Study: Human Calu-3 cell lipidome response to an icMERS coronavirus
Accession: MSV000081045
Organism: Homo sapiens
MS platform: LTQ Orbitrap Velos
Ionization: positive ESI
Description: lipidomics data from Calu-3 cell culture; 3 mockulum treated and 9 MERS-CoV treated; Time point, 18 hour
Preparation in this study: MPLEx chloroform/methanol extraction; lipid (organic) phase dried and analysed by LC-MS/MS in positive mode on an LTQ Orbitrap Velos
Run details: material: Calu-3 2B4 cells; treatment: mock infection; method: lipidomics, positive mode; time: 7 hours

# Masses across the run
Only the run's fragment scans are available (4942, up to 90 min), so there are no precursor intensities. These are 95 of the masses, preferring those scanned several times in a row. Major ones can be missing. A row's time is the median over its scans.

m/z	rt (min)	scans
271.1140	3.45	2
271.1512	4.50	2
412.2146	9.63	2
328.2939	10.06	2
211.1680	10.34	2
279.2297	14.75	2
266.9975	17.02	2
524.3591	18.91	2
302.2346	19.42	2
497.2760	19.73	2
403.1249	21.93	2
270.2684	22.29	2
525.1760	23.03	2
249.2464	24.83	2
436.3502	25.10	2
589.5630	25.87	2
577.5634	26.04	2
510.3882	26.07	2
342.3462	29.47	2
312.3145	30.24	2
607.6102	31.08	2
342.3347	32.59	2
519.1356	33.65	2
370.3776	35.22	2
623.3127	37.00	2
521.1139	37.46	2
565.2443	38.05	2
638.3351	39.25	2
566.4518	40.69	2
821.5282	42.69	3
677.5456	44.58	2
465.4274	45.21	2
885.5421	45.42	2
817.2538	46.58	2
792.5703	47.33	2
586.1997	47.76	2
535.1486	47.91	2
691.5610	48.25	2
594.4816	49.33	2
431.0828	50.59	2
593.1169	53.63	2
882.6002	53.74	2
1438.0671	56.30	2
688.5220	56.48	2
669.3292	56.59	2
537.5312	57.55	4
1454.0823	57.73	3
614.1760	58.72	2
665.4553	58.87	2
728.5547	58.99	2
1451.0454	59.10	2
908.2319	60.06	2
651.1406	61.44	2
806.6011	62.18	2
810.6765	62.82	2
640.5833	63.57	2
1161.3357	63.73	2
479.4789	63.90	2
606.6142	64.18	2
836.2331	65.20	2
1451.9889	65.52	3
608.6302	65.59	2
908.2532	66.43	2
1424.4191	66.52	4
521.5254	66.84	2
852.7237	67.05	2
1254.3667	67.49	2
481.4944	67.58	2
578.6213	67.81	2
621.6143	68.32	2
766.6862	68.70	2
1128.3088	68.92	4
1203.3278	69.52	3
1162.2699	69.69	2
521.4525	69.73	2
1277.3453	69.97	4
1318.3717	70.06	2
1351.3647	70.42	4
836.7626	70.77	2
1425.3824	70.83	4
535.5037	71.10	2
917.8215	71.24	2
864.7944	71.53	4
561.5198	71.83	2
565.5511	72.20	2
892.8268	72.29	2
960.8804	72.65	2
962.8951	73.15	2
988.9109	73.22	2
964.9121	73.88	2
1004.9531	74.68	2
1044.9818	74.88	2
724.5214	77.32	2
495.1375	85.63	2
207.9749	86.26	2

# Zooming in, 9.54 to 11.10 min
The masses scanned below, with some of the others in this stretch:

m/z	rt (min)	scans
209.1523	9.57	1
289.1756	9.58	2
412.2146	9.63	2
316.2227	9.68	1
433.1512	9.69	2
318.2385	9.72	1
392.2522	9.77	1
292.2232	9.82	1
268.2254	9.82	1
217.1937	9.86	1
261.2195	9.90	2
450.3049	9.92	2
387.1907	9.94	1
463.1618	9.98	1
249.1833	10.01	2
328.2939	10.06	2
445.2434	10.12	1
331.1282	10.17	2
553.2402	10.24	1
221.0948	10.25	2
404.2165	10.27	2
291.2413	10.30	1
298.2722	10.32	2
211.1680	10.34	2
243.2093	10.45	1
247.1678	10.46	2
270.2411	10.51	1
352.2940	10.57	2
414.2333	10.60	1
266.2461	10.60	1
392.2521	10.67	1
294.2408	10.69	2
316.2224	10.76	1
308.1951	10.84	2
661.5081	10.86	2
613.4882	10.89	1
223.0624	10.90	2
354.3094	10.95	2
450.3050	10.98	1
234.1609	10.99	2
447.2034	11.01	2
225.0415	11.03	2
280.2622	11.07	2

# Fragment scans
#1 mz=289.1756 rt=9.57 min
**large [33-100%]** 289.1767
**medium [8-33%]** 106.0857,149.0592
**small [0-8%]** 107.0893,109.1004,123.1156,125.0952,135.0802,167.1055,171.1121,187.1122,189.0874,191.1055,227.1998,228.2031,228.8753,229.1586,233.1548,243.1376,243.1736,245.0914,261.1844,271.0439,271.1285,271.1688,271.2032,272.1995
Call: Fragments with one fitting formula: 171.1121 C8H15N2O2+, 135.0802 C9H11O+, 109.1004 C8H13+, 106.0857 C4H12NO2+. No confident formula. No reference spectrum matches.

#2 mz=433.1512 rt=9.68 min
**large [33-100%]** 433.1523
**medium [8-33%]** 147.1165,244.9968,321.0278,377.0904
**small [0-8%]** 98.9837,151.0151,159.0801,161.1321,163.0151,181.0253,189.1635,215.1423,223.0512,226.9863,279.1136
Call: Losses from the precursor: C4H8 to 377.0904. Fragments with one fitting formula: 161.1321 C12H17+, 147.1165 C11H15+. Tentative formulas, best first: C19H31O7P2+, score 0.44; C24H27NaO4P+, score 0.13. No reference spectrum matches.

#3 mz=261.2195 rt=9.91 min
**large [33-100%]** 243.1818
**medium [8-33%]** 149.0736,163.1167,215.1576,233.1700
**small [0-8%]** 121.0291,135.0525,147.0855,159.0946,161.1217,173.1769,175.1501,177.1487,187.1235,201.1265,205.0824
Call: Composition C18H29O+; not identified further. This scan alone may not settle the call. Some main peaks are unassigned, so the spectrum may be mixed.

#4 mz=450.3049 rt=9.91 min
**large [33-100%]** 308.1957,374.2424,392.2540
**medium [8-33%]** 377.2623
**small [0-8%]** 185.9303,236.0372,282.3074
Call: No confident formula. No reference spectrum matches.

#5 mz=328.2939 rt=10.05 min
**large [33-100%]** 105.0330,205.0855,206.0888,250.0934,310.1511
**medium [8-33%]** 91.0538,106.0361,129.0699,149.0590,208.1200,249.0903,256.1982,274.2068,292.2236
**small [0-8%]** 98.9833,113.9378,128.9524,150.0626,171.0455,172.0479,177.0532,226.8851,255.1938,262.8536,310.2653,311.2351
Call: Fragments with one fitting formula: 91.0538 C7H7+. No confident formula. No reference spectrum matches.

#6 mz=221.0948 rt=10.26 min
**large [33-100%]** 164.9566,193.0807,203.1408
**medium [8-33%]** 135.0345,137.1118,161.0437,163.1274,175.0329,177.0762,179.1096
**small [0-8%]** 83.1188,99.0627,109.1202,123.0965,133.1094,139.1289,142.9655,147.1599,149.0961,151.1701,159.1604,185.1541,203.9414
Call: Best ion formula, uncertain: C16H13O+. This scan alone may not settle the call. Some main peaks are unassigned, so the spectrum may be mixed.

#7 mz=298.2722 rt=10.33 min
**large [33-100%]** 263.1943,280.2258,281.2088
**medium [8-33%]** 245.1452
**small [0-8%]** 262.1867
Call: Best ion formula, uncertain: C18H36NO2+. Some main peaks are unassigned, so the spectrum may be mixed.

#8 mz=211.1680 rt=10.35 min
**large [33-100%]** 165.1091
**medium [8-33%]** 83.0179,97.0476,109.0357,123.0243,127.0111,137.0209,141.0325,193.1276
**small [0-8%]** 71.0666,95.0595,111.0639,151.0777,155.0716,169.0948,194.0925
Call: Composition C13H23O2+; not identified further. This scan alone may not settle the call. Some main peaks are unassigned, so the spectrum may be mixed.

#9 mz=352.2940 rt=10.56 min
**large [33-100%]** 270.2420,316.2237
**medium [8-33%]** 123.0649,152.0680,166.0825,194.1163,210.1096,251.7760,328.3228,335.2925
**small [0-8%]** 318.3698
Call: Best ion formula, uncertain: C20H38N3O2+. This scan alone may not settle the call.

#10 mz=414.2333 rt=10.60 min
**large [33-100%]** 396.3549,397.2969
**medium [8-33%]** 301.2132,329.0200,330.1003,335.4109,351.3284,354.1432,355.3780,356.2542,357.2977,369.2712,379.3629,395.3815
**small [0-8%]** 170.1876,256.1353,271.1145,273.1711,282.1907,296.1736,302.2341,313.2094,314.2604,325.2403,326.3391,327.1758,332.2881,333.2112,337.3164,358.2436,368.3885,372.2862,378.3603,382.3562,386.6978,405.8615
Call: Composition C21H33N3NaO4+; not identified further. Another ion of the same compound would help confirm this.

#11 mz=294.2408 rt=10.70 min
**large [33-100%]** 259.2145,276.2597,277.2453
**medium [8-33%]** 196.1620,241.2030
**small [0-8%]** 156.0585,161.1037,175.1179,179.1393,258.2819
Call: Composition C18H32NO2+; not identified further. This scan alone may not settle the call. Some main peaks are unassigned, so the spectrum may be mixed.

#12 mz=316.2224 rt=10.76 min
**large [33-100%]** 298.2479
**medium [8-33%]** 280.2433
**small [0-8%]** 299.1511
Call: Composition C18H31NNaO2+; not identified further. Another ion of the same compound would help confirm this. Some main peaks are unassigned, so the spectrum may be mixed.

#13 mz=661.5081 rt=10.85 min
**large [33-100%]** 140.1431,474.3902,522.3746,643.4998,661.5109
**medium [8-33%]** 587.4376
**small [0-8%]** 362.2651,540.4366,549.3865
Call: Losses from the precursor: H2O to 643.4998. Fragments with one fitting formula: 140.1431 C9H18N+. Tentative formulas, best first: C37H70N2NaO6+, score 0.13. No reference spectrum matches.

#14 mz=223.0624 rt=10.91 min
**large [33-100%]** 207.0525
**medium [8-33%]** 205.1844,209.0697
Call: Likely siloxane background ion. This scan alone may not settle the call. Estimated probability 0.93.

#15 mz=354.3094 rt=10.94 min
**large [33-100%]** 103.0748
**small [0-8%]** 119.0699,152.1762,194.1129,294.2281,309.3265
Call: Likely siloxane background ion. This scan alone may not settle the call. Estimated probability 0.93.

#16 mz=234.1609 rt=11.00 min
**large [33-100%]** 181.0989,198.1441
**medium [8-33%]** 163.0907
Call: Best ion formula, uncertain: C12H25ClNO+. This scan alone may not settle the call. Some main peaks are unassigned, so the spectrum may be mixed.

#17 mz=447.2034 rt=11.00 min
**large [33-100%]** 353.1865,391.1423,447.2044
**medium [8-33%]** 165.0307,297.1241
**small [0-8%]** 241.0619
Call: Losses from the precursor: C4H8 to 391.1423. Tentative formulas, best first: C21H37O6P2+, score 0.33. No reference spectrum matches.

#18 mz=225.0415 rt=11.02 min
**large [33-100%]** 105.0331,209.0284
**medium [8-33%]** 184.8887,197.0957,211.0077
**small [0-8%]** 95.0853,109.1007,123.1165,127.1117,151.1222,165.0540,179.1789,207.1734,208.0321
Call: No confident formula. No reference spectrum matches.

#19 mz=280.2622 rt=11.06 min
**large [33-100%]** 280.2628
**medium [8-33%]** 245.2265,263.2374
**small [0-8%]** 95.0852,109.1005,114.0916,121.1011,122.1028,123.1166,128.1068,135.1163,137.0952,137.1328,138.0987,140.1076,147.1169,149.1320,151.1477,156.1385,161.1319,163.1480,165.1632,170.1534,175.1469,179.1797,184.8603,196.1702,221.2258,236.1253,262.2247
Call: Composition C18H34NO+; not identified further. Estimated probability 1.00.
Assigned peaks: 95.0852 C7H11+; 109.1005 C8H13+; 114.0916 C6H12NO+; 121.1011 C9H13+; 123.1166 C9H15+; 128.1068 C7H14NO+; 135.1163 C10H15+; 137.0952 C9H13O+; 137.1328 C10H17+; 140.1076 C8H14NO+; 147.1169 C11H15+; 149.1320 C11H17+; 151.1477 C11H19+; 156.1385 C9H18NO+; 163.1480 C12H19+; 165.1632 C12H21+; 170.1534 C10H20NO+; 179.1797 C13H23+; 221.2258 C16H29+; 245.2265 C18H29+; 280.2628 precursor

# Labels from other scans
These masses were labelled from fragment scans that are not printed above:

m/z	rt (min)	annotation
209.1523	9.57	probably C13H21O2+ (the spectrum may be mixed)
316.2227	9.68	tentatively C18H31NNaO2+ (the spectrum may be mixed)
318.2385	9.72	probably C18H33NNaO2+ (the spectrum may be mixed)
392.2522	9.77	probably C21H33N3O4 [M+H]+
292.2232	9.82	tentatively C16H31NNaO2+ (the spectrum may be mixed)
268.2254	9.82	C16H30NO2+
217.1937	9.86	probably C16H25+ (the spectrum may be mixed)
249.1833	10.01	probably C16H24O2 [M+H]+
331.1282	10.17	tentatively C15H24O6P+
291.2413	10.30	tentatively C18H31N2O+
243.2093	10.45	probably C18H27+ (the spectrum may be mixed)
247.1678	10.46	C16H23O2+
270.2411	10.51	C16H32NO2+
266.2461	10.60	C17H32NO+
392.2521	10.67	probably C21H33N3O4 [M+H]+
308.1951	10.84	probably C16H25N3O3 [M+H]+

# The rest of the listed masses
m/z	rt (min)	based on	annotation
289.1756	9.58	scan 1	unknown
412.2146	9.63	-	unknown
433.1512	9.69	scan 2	unknown
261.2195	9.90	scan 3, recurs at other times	probably C18H29O+ (the spectrum may be mixed) (perhaps background, or a peak's tail)
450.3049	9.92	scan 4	unknown
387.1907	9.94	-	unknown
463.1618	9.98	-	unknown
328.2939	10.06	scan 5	unknown
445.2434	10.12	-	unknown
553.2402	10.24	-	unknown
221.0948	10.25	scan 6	tentatively C16H13O+ (the spectrum may be mixed)
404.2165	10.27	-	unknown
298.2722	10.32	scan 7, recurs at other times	tentatively C18H36NO2+ (the spectrum may be mixed) (perhaps background, or a peak's tail)
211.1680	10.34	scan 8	probably C13H23O2+ (the spectrum may be mixed)
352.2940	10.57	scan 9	tentatively C20H38N3O2+
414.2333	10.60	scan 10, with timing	probably [M+Na]+ of the molecule that gives 392.2521 (C21H33N3O4)
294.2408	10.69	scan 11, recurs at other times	probably C18H32NO2+ (the spectrum may be mixed) (perhaps background, or a peak's tail)
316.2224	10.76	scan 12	probably C18H31NNaO2+ (the spectrum may be mixed)
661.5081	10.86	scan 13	unknown
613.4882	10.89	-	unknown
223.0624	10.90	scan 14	probably a siloxane background ion
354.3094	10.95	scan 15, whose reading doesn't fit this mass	unknown
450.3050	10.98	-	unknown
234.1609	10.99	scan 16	tentatively C12H25ClNO+ (the spectrum may be mixed)
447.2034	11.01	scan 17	unknown
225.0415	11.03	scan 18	unknown
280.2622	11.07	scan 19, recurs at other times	C18H34NO+ (perhaps background, or a peak's tail)

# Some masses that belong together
- At 10.67 min, 2 masses probably come from one molecule, C21H33N3O4: 392.2521 [M+H]+ and 414.2333 [M+Na]+.